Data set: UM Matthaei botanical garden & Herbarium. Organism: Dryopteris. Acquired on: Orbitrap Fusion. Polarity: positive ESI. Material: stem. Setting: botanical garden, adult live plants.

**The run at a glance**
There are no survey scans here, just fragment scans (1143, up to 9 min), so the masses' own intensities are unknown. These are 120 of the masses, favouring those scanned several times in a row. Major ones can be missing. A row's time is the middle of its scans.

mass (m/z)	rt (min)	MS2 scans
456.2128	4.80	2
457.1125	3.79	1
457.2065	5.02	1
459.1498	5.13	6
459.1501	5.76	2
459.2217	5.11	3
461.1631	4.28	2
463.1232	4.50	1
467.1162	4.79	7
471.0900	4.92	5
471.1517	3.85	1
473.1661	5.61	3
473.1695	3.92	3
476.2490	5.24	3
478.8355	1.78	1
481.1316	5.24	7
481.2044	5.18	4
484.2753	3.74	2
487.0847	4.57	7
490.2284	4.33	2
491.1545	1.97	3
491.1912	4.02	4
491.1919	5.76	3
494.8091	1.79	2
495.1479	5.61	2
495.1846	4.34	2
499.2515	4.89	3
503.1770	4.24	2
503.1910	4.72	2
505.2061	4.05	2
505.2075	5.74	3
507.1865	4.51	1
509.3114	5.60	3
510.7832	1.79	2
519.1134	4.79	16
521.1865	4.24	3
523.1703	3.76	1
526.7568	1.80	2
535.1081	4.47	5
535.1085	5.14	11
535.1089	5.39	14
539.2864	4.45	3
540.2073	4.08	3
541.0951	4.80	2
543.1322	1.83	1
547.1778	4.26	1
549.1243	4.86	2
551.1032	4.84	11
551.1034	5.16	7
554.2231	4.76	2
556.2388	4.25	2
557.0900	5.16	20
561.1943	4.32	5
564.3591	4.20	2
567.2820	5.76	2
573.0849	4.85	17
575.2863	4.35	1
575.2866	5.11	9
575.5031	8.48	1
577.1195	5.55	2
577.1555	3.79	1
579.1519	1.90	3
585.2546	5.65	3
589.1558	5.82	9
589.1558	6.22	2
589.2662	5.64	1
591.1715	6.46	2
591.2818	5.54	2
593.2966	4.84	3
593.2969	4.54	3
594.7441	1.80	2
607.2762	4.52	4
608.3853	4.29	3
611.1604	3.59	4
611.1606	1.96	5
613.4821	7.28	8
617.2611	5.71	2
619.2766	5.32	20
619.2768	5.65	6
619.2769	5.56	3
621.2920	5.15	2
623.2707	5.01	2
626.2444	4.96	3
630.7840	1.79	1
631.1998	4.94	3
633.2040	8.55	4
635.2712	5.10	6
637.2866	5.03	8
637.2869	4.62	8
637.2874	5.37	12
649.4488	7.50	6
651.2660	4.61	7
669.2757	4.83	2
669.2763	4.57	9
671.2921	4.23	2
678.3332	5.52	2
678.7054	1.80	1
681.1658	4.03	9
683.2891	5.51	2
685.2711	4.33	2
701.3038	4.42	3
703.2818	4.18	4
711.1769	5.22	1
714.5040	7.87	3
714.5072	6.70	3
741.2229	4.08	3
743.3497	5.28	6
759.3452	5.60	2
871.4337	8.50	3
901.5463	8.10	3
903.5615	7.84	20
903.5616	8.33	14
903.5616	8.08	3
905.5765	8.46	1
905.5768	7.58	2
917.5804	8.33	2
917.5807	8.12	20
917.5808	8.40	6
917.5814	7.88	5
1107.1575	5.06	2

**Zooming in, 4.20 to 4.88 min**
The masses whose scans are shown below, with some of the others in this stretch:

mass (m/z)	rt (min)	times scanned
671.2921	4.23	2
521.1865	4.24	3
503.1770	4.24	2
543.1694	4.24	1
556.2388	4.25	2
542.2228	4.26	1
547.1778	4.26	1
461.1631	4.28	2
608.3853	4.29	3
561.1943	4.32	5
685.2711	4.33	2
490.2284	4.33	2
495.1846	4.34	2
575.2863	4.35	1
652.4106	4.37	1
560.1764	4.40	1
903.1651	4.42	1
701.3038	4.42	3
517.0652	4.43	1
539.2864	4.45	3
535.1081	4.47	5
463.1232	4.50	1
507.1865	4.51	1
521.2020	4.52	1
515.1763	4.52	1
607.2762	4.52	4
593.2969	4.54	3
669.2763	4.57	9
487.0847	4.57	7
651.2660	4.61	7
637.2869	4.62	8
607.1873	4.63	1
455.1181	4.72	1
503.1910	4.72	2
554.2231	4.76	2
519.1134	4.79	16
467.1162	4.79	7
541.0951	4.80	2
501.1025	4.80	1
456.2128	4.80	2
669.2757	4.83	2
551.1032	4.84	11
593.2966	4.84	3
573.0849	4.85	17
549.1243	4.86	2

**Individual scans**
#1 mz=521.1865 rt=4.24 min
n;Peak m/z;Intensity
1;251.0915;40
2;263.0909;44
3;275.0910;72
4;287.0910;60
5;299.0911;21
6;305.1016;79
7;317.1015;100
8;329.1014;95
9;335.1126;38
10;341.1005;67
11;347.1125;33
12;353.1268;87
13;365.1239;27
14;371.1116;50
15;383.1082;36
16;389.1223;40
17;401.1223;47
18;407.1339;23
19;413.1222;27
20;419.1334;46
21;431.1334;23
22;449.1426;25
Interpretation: The ion is C22H33O14+.

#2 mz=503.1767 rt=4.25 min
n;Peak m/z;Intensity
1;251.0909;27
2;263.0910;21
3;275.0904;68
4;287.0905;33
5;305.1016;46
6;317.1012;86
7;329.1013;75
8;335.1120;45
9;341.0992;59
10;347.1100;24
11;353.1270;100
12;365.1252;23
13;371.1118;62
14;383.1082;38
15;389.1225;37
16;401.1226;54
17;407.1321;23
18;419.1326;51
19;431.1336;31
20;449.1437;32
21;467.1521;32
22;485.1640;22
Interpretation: Tentative composition C22H31O13+.
Peak assignments: 485.1640 C22H29O12+ loss of H2O; 449.1437 C22H25O10+ loss of 3 H2O; 431.1336 C22H23O9+; 419.1326 C21H23O9+; 407.1321 C20H23O9+; 401.1226 C21H21O8+; 389.1225 C20H21O8+; 371.1118 C20H19O7+; 365.1252 C18H21O8+; 335.1120 C17H19O7+; 305.1016 C16H17O6+; 275.0904 C15H15O5+; 263.0910 C14H15O5+; 251.0909 C13H15O5+

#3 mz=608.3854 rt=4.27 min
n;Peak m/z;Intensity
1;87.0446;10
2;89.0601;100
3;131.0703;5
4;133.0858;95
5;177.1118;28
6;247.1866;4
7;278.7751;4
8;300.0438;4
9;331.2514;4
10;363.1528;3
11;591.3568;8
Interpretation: Formula C26H54O14, ion [M+NH4]+. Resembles HO-PEG13-OH (OCCOCCOCCOCCOCCOCCOCCOCCOCCOCCOCCOCCOCCO) but not peak for peak; possibly an isomer.
Peak assignments: 177.1118 C8H17O4+; 133.0858 C6H13O3+; 89.0601 C4H9O2+; 87.0446 C4H7O2+

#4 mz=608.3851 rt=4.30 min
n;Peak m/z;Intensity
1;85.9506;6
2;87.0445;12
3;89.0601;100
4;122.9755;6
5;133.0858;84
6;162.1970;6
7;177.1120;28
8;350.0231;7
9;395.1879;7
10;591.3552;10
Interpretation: HO-PEG13-OH, OCCOCCOCCOCCOCCOCCOCCOCCOCCOCCOCCOCCOCCO; C26H54O14, [M+NH4]+. No standard was run. Likely class: Organooxygen compounds.
Peak assignments: 177.1120 C8H17O4+; 133.0858 C6H13O3+; 89.0601 C4H9O2+; 87.0445 C4H7O2+
Ranked candidates for C26H54O14 [M+NH4]+: HO-PEG13-OH, OCCOCCOCCOCCOCCOCCOCCOCCOCCOCCOCCOCCOCCO (95%); none of these (5%)

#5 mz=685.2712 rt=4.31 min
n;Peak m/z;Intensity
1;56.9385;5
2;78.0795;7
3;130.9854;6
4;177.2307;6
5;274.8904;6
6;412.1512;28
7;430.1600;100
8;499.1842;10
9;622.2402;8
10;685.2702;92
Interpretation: Tentative composition C32H45O16+. This ion alone may not settle the call.

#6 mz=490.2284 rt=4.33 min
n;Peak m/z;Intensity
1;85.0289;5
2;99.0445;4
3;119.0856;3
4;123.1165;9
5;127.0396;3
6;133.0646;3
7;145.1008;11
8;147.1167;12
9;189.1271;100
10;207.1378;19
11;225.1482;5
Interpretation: C22H36NO11+; most likely C22H32O11 as [M+NH4]+. No structure assigned.
Peak assignments: 225.1482 C13H21O3+; 207.1378 C13H19O2+; 189.1271 C13H17O+; 147.1167 C11H15+; 145.1008 C11H13+; 123.1165 C9H15+; 85.0289 C4H5O2+

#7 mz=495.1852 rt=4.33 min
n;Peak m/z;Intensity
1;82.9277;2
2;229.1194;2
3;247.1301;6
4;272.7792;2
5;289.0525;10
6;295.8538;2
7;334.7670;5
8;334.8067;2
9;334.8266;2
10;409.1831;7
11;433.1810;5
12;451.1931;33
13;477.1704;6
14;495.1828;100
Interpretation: Elutes with scan 6, and together they fit one molecule, C22H32O11, as [M+NH4]+ there and [M+Na]+ here. The ion is then C22H32NaO11+.
Peak assignments: 495.1828 C22H32NaO11+ (precursor); 451.1931 C21H32NaO9+ loss of CO2; 409.1831 C19H30NaO8+ loss of C3H2O3; 289.0525 C9H14NaO9+; 247.1301 C13H20NaO3+; 229.1194 C13H18NaO2+

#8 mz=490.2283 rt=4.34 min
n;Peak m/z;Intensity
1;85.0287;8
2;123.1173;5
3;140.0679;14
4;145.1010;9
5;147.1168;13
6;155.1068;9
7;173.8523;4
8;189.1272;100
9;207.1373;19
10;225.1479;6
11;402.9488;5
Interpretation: C22H36NO11+; most likely C22H32O11 as [M+NH4]+. No structure assigned.
Peak assignments: 225.1479 C13H21O3+; 207.1373 C13H19O2+; 189.1272 C13H17O+; 155.1068 C9H15O2+; 147.1168 C11H15+; 145.1010 C11H13+; 123.1173 C9H15+; 85.0287 C4H5O2+

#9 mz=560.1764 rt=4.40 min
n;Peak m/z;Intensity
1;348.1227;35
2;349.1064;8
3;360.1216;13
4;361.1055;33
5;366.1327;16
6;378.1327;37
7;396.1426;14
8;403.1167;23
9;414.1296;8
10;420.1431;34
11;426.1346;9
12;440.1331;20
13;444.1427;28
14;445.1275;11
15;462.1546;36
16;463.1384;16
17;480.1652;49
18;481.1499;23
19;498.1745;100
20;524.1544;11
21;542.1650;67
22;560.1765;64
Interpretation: Tentative composition C27H30NO12+.
Peak assignments: 560.1765 C27H30NO12+ (precursor); 542.1650 C27H28NO11+ loss of H2O; 524.1544 C27H26NO10+ loss of 2 H2O; 498.1745 C26H28NO9+ loss of CH2O3; 481.1499 C26H25O9+ loss of CH5NO3; 480.1652 C26H26NO8+ loss of CH4O4; 463.1384 C26H23O8+; 462.1546 C26H24NO7+; 445.1275 C26H21O7+; 444.1427 C26H22NO6+; 440.1331 C23H22NO8+; 426.1346 C26H20NO5+; 420.1431 C24H22NO6+; 403.1167 C24H19O6+; 378.1327 C22H20NO5+; 366.1327 C21H20NO5+; 361.1055 C22H17O5+; 360.1216 C22H18NO4+; 349.1064 C21H17O5+; 348.1227 C21H18NO4+

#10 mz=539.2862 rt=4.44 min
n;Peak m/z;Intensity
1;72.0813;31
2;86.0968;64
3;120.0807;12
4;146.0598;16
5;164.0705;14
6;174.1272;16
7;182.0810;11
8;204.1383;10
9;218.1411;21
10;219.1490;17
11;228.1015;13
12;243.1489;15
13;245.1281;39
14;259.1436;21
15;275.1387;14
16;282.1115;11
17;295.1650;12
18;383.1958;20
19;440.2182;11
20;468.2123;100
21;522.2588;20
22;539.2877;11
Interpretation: C29H39N4O6+; most likely C29H38N4O6 as [M+H]+. No structure assigned.
Peak assignments: 539.2877 C29H39N4O6+ (precursor); 522.2588 C29H36N3O6+ loss of NH3; 468.2123 C25H30N3O6+ loss of C4H9N; 440.2182 C24H30N3O5+ loss of C5H9NO; 383.1958 C22H27N2O4+; 295.1650 C15H23N2O4+; 275.1387 C15H19N2O3+; 259.1436 C15H19N2O2+; 245.1281 C14H17N2O2+; 243.1489 C15H19N2O+; 228.1015 C14H14NO2+; 219.1490 C13H19N2O+; 218.1411 C13H18N2O+•; 204.1383 C13H18NO+; 182.0810 C9H12NO3+; 174.1272 C12H16N+; 164.0705 C9H10NO2+; 146.0598 C9H8NO+; 120.0807 C8H10N+; 86.0968 C5H12N+; 72.0813 C4H10N+
Ranked candidates for C29H38N4O6 [M+H]+: CCC(C)C1NC(=O)C(NC(=O)C(N)C(C)C)C(c2ccccc2)Oc2ccc(cc2)CC(C(=O)O)NC1=O (in silico) (10%); CC(C)CC1NC(=O)C(NC(=O)C(N)C(C)C)C(c2ccccc2)Oc2ccc(cc2)CC(C(=O)O)NC1=O (in silico) (3%); none of these (87%)

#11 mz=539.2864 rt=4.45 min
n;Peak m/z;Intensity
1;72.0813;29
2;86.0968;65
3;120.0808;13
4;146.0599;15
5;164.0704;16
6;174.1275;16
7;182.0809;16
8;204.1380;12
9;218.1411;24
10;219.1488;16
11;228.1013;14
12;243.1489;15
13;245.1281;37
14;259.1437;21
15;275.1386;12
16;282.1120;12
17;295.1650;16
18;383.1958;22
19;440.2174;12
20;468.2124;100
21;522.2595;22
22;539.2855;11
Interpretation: C29H39N4O6+; most likely C29H38N4O6 as [M+H]+. No structure assigned.
Peak assignments: 539.2855 C29H39N4O6+ (precursor); 522.2595 C29H36N3O6+ loss of NH3; 468.2124 C25H30N3O6+ loss of C4H9N; 440.2174 C24H30N3O5+ loss of C5H9NO; 383.1958 C22H27N2O4+; 295.1650 C15H23N2O4+; 282.1120 C17H16NO3+; 275.1386 C15H19N2O3+; 259.1437 C15H19N2O2+; 245.1281 C14H17N2O2+; 243.1489 C15H19N2O+; 228.1013 C14H14NO2+; 219.1488 C13H19N2O+; 218.1411 C13H18N2O+•; 204.1380 C13H18NO+; 182.0809 C9H12NO3+; 174.1275 C12H16N+; 164.0704 C9H10NO2+; 146.0599 C9H8NO+; 120.0808 C8H10N+; 86.0968 C5H12N+; 72.0813 C4H10N+
Ranked candidates for C29H38N4O6 [M+H]+: CCC(C)C1NC(=O)C(NC(=O)C(N)C(C)C)C(c2ccccc2)Oc2ccc(cc2)CC(C(=O)O)NC1=O (in silico) (10%); CC(C)CC1NC(=O)C(NC(=O)C(N)C(C)C)C(c2ccccc2)Oc2ccc(cc2)CC(C(=O)O)NC1=O (in silico) (3%); none of these (87%)

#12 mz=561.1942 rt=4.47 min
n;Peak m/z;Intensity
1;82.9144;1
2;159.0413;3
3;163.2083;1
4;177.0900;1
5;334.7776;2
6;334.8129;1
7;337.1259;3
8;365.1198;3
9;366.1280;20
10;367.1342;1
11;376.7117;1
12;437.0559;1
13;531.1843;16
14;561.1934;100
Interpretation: C26H34NaO12+; most likely C26H34O12 as [M+Na]+. No structure assigned.
Peak assignments: 561.1934 C26H34NaO12+ (precursor); 531.1843 C25H32NaO11+ loss of CH2O; 366.1280 C16H23NaO8+•; 365.1198 C16H22NaO8+; 337.1259 C15H22NaO7+; 159.0413 C8H8NaO2+
Ranked candidates for C26H34O12 [M+Na]+: COc1cc(C(=O)C(CO)Oc2ccc(CCCOC3OC(CO)C(O)C(O)C3O)cc2OC)ccc1O (in silico) (14%); none of these (86%)

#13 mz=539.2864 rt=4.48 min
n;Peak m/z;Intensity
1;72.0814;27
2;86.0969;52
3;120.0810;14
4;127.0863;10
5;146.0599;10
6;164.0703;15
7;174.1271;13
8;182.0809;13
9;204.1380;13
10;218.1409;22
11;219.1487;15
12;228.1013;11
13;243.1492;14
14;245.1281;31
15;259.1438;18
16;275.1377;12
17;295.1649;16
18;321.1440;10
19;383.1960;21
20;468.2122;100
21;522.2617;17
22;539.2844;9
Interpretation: C29H39N4O6+; most likely C29H38N4O6 as [M+H]+. No structure assigned.
Peak assignments: 539.2844 C29H39N4O6+ (precursor); 522.2617 C29H36N3O6+ loss of NH3; 468.2122 C25H30N3O6+ loss of C4H9N; 383.1960 C22H27N2O4+; 321.1440 C16H21N2O5+; 295.1649 C15H23N2O4+; 259.1438 C15H19N2O2+; 245.1281 C14H17N2O2+; 243.1492 C15H19N2O+; 228.1013 C14H14NO2+; 219.1487 C13H19N2O+; 218.1409 C13H18N2O+•; 204.1380 C13H18NO+; 182.0809 C9H12NO3+; 174.1271 C12H16N+; 164.0703 C9H10NO2+; 146.0599 C9H8NO+; 127.0863 C6H11N2O+; 120.0810 C8H10N+; 86.0969 C5H12N+; 72.0814 C4H10N+
Ranked candidates for C29H38N4O6 [M+H]+: CCC(C)C1NC(=O)C(NC(=O)C(N)C(C)C)C(c2ccccc2)Oc2ccc(cc2)CC(C(=O)O)NC1=O (in silico) (10%); CC(C)CC1NC(=O)C(NC(=O)C(N)C(C)C)C(c2ccccc2)Oc2ccc(cc2)CC(C(=O)O)NC1=O (in silico) (3%); none of these (87%)

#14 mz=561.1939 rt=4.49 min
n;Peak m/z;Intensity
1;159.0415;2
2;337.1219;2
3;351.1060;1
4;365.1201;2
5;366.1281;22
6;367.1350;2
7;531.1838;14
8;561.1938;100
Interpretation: C26H34NaO12+; most likely C26H34O12 as [M+Na]+. No structure assigned.
Peak assignments: 561.1938 C26H34NaO12+ (precursor); 531.1838 C25H32NaO11+ loss of CH2O; 367.1350 C16H24NaO8+; 366.1281 C16H23NaO8+•; 365.1201 C16H22NaO8+; 159.0415 C8H8NaO2+
Ranked candidates for C26H34O12 [M+Na]+: COc1cc(C(=O)C(CO)Oc2ccc(CCCOC3OC(CO)C(O)C(O)C3O)cc2OC)ccc1O (in silico) (14%); none of these (86%)

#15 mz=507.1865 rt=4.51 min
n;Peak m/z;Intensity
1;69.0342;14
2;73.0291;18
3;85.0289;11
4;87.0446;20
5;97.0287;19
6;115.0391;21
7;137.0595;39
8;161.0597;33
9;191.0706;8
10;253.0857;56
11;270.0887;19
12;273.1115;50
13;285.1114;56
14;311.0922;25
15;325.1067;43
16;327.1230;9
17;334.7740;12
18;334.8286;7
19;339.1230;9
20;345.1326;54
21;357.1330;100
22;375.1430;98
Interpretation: C25H31O11+; most likely C25H30O11 as [M+H]+. No structure assigned.
Peak assignments: 375.1430 C20H23O7+; 357.1330 C20H21O6+; 345.1326 C19H21O6+; 339.1230 C20H19O5+; 327.1230 C19H19O5+; 325.1067 C19H17O5+; 311.0922 C18H15O5+; 285.1114 C17H17O4+; 273.1115 C16H17O4+; 270.0887 C16H14O4+•; 253.0857 C16H13O3+; 191.0706 C11H11O3+; 161.0597 C10H9O2+; 137.0595 C8H9O2+; 115.0391 C5H7O3+; 97.0287 C5H5O2+; 87.0446 C4H7O2+; 85.0289 C4H5O2+; 73.0291 C3H5O2+; 69.0342 C4H5O+

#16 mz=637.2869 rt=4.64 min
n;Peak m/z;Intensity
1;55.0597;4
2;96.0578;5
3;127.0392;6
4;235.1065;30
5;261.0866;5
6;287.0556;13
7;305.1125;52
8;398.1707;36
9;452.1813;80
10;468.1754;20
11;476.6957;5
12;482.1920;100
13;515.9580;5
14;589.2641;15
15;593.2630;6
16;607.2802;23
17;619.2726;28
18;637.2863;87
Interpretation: Ion C32H36F3N8O3+; neutral C32H35F3N8O3, RDBE 18; structure open.
Peak assignments: 637.2863 C32H36F3N8O3+ (precursor); 619.2726 C32H34F3N8O2+ loss of H2O; 593.2630 C30H32F3N8O2+ loss of C2H4O; 589.2641 C31H32F3N8O+ loss of CH4O2; 127.0392 C6H7O3+

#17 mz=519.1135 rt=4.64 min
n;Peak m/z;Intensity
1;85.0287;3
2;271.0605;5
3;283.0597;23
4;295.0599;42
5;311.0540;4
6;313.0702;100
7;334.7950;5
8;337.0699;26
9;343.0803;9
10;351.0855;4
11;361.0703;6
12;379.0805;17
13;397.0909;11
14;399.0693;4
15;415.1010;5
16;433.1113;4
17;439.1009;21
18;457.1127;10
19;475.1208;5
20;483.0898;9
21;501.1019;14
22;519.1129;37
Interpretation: C24H23O13+; most likely C24H22O13 as [M+H]+. No structure assigned.
Peak assignments: 519.1129 C24H23O13+ (precursor); 501.1019 C24H21O12+ loss of H2O; 457.1127 C23H21O10+ loss of CH2O3; 439.1009 C23H19O9+ loss of CH4O4; 433.1113 C21H21O10+ loss of C3H2O3; 415.1010 C21H19O9+; 397.0909 C21H17O8+; 379.0805 C21H15O7+; 361.0703 C21H13O6+; 343.0803 C18H15O7+; 337.0699 C19H13O6+; 313.0702 C17H13O6+; 311.0540 C17H11O6+; 295.0599 C17H11O5+; 283.0597 C16H11O5+; 271.0605 C15H11O5+

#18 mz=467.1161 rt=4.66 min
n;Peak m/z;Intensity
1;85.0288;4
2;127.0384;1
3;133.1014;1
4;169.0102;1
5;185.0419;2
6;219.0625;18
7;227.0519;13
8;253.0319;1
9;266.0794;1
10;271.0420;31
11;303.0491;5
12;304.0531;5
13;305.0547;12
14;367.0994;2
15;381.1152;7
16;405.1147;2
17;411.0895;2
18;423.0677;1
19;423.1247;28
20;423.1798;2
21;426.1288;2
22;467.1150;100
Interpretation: C19H24NaO12+; most likely C19H24O12 as [M+Na]+. No structure assigned. Likely class: Organooxygen compounds.
Peak assignments: 467.1150 C19H24NaO12+ (precursor); 423.1247 C18H24NaO10+ loss of CO2; 411.0895 C16H20NaO11+ loss of C3H4O; 405.1147 C18H22NaO9+ loss of CH2O3; 381.1152 C16H22NaO9+ loss of C3H2O3; 367.0994 C15H20NaO9+; 303.0491 C13H12NaO7+; 271.0420 C9H12NaO8+; 253.0319 C9H10NaO7+; 227.0519 C8H12NaO6+; 219.0625 C10H12NaO4+; 185.0419 C6H10NaO5+; 127.0384 C6H7O3+; 85.0288 C4H5O2+

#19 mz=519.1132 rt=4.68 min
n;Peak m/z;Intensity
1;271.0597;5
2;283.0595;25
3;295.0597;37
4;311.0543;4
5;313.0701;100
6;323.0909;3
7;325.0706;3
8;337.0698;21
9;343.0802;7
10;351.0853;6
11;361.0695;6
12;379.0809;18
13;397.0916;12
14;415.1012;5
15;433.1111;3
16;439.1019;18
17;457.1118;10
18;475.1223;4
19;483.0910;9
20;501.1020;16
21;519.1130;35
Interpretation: C24H23O13+; most likely C24H22O13 as [M+H]+. No structure assigned.
Peak assignments: 519.1130 C24H23O13+ (precursor); 501.1020 C24H21O12+ loss of H2O; 483.0910 C24H19O11+ loss of 2 H2O; 475.1223 C23H23O11+ loss of CO2; 457.1118 C23H21O10+ loss of CH2O3; 439.1019 C23H19O9+ loss of CH4O4; 415.1012 C21H19O9+; 397.0916 C21H17O8+; 379.0809 C21H15O7+; 361.0695 C21H13O6+; 351.0853 C20H15O6+; 343.0802 C18H15O7+; 337.0698 C19H13O6+; 313.0701 C17H13O6+; 311.0543 C17H11O6+; 295.0597 C17H11O5+; 283.0595 C16H11O5+; 271.0597 C15H11O5+

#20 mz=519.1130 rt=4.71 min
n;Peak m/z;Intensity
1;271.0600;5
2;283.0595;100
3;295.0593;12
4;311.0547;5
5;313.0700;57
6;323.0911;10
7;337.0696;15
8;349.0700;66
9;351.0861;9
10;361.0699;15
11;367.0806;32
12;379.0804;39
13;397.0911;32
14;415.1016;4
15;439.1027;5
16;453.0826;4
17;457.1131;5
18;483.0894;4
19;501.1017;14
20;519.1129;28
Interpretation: C24H23O13+; most likely C24H22O13 as [M+H]+. No structure assigned. Likely class: Flavonoids.
Peak assignments: 519.1129 C24H23O13+ (precursor); 501.1017 C24H21O12+ loss of H2O; 457.1131 C23H21O10+ loss of CH2O3; 439.1027 C23H19O9+ loss of CH4O4; 415.1016 C21H19O9+; 397.0911 C21H17O8+; 379.0804 C21H15O7+; 367.0806 C20H15O7+; 361.0699 C21H13O6+; 351.0861 C20H15O6+; 349.0700 C20H13O6+; 337.0696 C19H13O6+; 323.0911 C19H15O5+; 313.0700 C17H13O6+; 311.0547 C17H11O6+; 295.0593 C17H11O5+; 283.0595 C16H11O5+; 271.0600 C15H11O5+

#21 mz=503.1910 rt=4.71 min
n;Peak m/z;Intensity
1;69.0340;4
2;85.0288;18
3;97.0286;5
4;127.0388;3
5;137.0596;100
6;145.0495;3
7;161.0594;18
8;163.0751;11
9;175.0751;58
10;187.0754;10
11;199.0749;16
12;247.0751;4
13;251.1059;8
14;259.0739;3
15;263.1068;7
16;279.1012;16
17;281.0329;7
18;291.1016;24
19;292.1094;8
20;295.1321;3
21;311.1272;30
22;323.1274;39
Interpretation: The ion is C26H31O10+.
Peak assignments: 323.1274 C20H19O4+; 311.1272 C19H19O4+; 291.1016 C19H15O3+; 279.1012 C18H15O3+; 263.1068 C18H15O2+; 251.1059 C17H15O2+; 199.0749 C13H11O2+; 187.0754 C12H11O2+; 175.0751 C11H11O2+; 163.0751 C10H11O2+; 161.0594 C10H9O2+; 137.0596 C8H9O2+; 97.0286 C5H5O2+; 85.0288 C4H5O2+

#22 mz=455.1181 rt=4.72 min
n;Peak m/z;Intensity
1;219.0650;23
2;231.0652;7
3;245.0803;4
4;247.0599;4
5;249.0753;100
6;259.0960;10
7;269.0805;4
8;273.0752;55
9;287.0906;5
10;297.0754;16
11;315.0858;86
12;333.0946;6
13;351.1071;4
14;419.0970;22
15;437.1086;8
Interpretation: Tentative composition C20H23O12+.
Peak assignments: 437.1086 C20H21O11+ loss of H2O; 419.0970 C20H19O10+ loss of 2 H2O; 351.1071 C17H19O8+; 315.0858 C17H15O6+; 297.0754 C17H13O5+; 287.0906 C16H15O5+; 273.0752 C15H13O5+; 269.0805 C16H13O4+; 259.0960 C15H15O4+; 249.0753 C13H13O5+; 231.0652 C13H11O4+; 219.0650 C12H11O4+

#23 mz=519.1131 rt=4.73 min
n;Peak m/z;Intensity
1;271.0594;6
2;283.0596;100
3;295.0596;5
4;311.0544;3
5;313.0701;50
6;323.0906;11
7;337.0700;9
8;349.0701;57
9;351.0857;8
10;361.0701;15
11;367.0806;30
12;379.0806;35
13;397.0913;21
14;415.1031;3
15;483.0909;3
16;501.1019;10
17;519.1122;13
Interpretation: C24H23O13+; most likely C24H22O13 as [M+H]+. No structure assigned. Likely class: Flavonoids.
Peak assignments: 519.1122 C24H23O13+ (precursor); 501.1019 C24H21O12+ loss of H2O; 397.0913 C21H17O8+; 379.0806 C21H15O7+; 367.0806 C20H15O7+; 361.0701 C21H13O6+; 351.0857 C20H15O6+; 349.0701 C20H13O6+; 337.0700 C19H13O6+; 323.0906 C19H15O5+; 313.0701 C17H13O6+; 295.0596 C17H11O5+; 283.0596 C16H11O5+; 271.0594 C15H11O5+

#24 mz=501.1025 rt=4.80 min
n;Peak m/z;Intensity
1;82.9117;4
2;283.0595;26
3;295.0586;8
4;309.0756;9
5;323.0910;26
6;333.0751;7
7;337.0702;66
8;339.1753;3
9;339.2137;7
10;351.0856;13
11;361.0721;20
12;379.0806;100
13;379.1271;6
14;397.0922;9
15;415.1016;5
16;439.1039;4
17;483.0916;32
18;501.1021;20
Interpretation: Appears at about the same time as scan 17, and the two masses fit one molecule, C24H22O13, as [M+H]+ there and [M+H-H2O]+ here. That would make the ion C24H21O12+.
Peak assignments: 501.1021 C24H21O12+ (precursor); 483.0916 C24H19O11+ loss of H2O; 415.1016 C21H19O9+ loss of C3H2O3; 397.0922 C21H17O8+; 379.0806 C21H15O7+; 361.0721 C21H13O6+; 351.0856 C20H15O6+; 337.0702 C19H13O6+; 333.0751 C20H13O5+; 323.0910 C19H15O5+; 309.0756 C18H13O5+; 283.0595 C16H11O5+

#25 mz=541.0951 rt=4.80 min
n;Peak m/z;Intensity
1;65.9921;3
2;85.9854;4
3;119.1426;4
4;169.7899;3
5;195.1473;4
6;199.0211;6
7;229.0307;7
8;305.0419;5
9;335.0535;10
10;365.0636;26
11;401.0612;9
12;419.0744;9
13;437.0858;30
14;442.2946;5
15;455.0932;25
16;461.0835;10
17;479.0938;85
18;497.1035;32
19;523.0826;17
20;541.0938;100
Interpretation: Comes out with scan 17, and the two masses fit one molecule, C24H22O13, as [M+H]+ there and [M+Na]+ here. The ion is then C24H22NaO13+.
Peak assignments: 541.0938 C24H22NaO13+ (precursor); 523.0826 C24H20NaO12+ loss of H2O; 497.1035 C23H22NaO11+ loss of CO2; 479.0938 C23H20NaO10+ loss of CH2O3; 461.0835 C23H18NaO9+ loss of CH4O4; 455.0932 C21H20NaO10+ loss of C3H2O3; 365.0636 C18H14NaO7+; 335.0535 C17H12NaO6+; 305.0419 C16H10NaO5+; 199.0211 C6H8NaO6+
Ranked candidates for C24H22O13 [M+Na]+: O=C(O)CC(=O)OCC1OC(c2c(O)cc3oc(-c4ccc(O)cc4)cc(=O)c3c2O)C(O)C(O)C1O (in silico) (7%); O=C(O)CC(=O)OCC1OC(c2c(O)cc(O)c3c(=O)cc(-c4ccc(O)cc4)oc23)C(O)C(O)C1O (5%); none of these (88%)

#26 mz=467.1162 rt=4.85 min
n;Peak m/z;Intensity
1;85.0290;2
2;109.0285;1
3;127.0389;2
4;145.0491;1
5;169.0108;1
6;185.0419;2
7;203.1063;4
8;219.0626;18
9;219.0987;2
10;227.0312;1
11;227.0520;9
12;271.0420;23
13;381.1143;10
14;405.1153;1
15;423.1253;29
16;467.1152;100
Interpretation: C19H24NaO12+; most likely C19H24O12 as [M+Na]+. No structure assigned. Likely class: Organooxygen compounds.
Peak assignments: 467.1152 C19H24NaO12+ (precursor); 423.1253 C18H24NaO10+ loss of CO2; 381.1143 C16H22NaO9+ loss of C3H2O3; 271.0420 C9H12NaO8+; 227.0520 C8H12NaO6+; 219.0987 C11H16NaO3+; 219.0626 C10H12NaO4+; 203.1063 C13H15O2+; 185.0419 C6H10NaO5+; 127.0389 C6H7O3+; 85.0290 C4H5O2+

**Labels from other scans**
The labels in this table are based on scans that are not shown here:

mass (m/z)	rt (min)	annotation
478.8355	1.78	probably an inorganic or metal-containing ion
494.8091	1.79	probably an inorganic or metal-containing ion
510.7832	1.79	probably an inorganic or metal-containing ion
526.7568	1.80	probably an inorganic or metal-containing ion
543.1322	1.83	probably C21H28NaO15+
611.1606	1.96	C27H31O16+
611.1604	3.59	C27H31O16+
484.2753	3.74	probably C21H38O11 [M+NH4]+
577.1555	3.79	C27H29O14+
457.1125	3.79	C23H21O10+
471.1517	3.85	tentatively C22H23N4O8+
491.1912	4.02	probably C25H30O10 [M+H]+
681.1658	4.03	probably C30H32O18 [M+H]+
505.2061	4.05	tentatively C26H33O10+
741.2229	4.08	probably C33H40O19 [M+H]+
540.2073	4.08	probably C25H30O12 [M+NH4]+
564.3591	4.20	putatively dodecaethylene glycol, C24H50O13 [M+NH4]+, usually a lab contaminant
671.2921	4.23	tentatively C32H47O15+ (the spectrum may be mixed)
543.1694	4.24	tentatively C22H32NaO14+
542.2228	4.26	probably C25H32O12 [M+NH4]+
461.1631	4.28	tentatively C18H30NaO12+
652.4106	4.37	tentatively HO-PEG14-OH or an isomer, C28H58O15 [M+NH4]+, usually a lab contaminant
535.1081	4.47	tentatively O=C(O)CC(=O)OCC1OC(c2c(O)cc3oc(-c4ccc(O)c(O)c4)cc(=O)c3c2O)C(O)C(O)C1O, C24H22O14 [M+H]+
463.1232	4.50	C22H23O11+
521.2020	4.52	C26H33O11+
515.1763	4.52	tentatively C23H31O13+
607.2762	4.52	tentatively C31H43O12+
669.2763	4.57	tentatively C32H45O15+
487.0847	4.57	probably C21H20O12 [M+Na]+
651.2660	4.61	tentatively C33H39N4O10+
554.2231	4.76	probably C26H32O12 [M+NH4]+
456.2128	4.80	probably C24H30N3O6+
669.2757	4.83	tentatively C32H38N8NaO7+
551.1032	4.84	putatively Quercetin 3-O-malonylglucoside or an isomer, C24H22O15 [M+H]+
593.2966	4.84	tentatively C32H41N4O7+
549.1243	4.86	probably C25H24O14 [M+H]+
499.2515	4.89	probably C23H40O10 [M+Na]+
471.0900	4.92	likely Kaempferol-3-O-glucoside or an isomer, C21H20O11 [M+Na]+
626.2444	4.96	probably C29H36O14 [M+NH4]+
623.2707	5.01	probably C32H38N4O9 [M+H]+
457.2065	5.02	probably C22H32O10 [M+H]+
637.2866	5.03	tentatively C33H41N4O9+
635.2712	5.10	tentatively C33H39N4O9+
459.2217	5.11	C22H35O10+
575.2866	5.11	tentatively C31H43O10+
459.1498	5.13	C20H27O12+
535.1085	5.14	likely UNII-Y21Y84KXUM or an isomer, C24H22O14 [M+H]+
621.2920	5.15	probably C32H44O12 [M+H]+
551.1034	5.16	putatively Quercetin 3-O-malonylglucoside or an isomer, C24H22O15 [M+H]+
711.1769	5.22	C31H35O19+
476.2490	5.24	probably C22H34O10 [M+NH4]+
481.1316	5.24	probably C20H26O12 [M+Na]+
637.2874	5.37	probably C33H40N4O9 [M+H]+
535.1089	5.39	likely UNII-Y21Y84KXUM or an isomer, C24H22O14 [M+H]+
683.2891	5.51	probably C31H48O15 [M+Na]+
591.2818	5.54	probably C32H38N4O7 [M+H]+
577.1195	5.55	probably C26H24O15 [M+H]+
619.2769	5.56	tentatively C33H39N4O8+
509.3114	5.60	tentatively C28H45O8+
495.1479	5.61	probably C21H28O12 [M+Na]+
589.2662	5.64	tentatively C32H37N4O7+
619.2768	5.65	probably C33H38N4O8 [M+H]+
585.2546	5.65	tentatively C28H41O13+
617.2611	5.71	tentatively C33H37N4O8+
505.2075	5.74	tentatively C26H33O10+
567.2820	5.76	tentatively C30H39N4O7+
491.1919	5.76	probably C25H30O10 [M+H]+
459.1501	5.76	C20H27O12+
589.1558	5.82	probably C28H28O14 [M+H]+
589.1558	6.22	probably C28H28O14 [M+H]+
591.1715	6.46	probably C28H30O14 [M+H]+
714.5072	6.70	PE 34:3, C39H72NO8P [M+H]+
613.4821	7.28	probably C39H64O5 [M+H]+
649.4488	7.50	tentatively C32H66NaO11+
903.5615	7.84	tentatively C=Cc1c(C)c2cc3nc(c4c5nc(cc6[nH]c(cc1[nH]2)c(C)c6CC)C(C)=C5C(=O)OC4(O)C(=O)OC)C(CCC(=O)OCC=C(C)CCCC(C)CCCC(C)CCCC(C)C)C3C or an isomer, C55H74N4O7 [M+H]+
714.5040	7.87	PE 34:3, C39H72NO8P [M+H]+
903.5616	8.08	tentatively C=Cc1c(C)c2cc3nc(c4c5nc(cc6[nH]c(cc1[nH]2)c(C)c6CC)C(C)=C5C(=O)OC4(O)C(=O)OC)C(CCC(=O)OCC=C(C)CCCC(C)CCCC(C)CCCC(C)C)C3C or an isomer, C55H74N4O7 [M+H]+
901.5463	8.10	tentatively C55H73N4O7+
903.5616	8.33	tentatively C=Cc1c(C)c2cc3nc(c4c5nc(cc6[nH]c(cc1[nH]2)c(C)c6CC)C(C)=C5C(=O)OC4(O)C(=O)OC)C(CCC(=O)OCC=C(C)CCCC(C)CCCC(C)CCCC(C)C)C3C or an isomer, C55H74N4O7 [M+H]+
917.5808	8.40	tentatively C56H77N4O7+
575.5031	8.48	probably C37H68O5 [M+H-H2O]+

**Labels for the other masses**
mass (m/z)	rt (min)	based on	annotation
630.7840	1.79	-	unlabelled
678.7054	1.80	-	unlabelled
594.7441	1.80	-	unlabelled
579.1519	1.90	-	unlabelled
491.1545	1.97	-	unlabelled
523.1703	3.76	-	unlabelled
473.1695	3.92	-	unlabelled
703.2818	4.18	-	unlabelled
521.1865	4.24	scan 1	probably C22H33O14+
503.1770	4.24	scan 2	tentatively C22H31O13+
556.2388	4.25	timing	probably [M+NH4]+ of the molecule that gives 561.1943 (C26H34O12)
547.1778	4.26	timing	probably [M+Na]+ of the molecule that gives 542.2228 (C25H32O12)
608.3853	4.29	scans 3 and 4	HO-PEG13-OH, C26H54O14 [M+NH4]+, usually a lab contaminant
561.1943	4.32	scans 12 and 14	probably C26H34O12 [M+Na]+
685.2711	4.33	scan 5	tentatively C32H45O16+
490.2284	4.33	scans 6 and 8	probably C22H32O11 [M+NH4]+
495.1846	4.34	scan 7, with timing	probably [M+Na]+ of the molecule that gives 490.2284 (C22H32O11)
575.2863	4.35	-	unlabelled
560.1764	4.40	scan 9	tentatively C27H30NO12+
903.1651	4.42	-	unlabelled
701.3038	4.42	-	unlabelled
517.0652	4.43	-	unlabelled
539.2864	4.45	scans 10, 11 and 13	probably C29H38N4O6 [M+H]+
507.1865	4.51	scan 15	probably C25H30O11 [M+H]+
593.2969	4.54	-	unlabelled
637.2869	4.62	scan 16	C32H36F3N8O3+
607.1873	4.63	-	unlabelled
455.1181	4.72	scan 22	tentatively C20H23O12+
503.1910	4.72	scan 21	C26H31O10+
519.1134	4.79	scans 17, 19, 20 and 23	probably C24H22O13 [M+H]+
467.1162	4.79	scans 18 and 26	probably C19H24O12 [M+Na]+
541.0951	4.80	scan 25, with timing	probably [M+Na]+ of the molecule that gives 519.1134 (C24H22O13)
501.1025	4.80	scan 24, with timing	probably [M+H-H2O]+ of the molecule that gives 519.1134 (C24H22O13)
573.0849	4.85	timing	probably [M+Na]+ of the molecule that gives 551.1032 (putatively Quercetin 3-O-malonylglucoside or an isomer)
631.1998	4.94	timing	probably [M+Na]+ of the molecule that gives 626.2444 (C29H36O14)
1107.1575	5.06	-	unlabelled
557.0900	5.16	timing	probably [M+Na]+ of the molecule that gives 535.1085 (likely UNII-Y21Y84KXUM or an isomer)
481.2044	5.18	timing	probably [M+Na]+ of the molecule that gives 476.2490 (C22H34O10)
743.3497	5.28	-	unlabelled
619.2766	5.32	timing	probably [M+H-H2O]+ of the molecule that gives 637.2874 (C33H40N4O9)
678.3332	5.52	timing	probably [M+NH4]+ of the molecule that gives 683.2891 (C31H48O15)
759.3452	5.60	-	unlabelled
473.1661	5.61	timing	probably [M+H]+ of the molecule that gives 495.1479 (C21H28O12)
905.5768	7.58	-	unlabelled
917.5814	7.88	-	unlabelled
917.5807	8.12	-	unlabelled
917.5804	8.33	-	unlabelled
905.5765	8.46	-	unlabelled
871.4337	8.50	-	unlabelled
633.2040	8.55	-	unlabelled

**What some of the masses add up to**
- At 4.26 min, 2 masses probably come from one molecule, C25H32O12: 542.2228 [M+NH4]+ and 547.1778 [M+Na]+.
- At 4.32 min, 2 masses probably come from one molecule, C26H34O12: 561.1943 [M+Na]+ and 556.2388 [M+NH4]+.
- At 4.33 min, 2 masses probably come from one molecule, C22H32O11: 490.2284 [M+NH4]+ and 495.1846 [M+Na]+.
- At 4.79 min, 3 masses probably come from one molecule, C24H22O13: 519.1134 [M+H]+, 541.0951 [M+Na]+ and 501.1025 [M+H-H2O]+.
- At 4.84 min, 2 masses probably come from one molecule, putatively Quercetin 3-O-malonylglucoside or an isomer (C24H22O15): 551.1032 [M+H]+ and 573.0849 [M+Na]+.
- At 4.96 min, 2 masses probably come from one molecule, C29H36O14: 626.2444 [M+NH4]+ and 631.1998 [M+Na]+.
- At 5.14 min, 2 masses probably come from one molecule, likely UNII-Y21Y84KXUM or an isomer (C24H22O14): 535.1085 [M+H]+ and 557.0900 [M+Na]+.
- At 5.24 min, 2 masses probably come from one molecule, C22H34O10: 476.2490 [M+NH4]+ and 481.2044 [M+Na]+.
- At 5.37 min, 2 masses probably come from one molecule, C33H40N4O9: 637.2874 [M+H]+ and 619.2766 [M+H-H2O]+.
- At 5.51 min, 2 masses probably come from one molecule, C31H48O15: 683.2891 [M+Na]+ and 678.3332 [M+NH4]+.
- At 5.61 min, 2 masses probably come from one molecule, C21H28O12: 495.1479 [M+Na]+ and 473.1661 [M+H]+.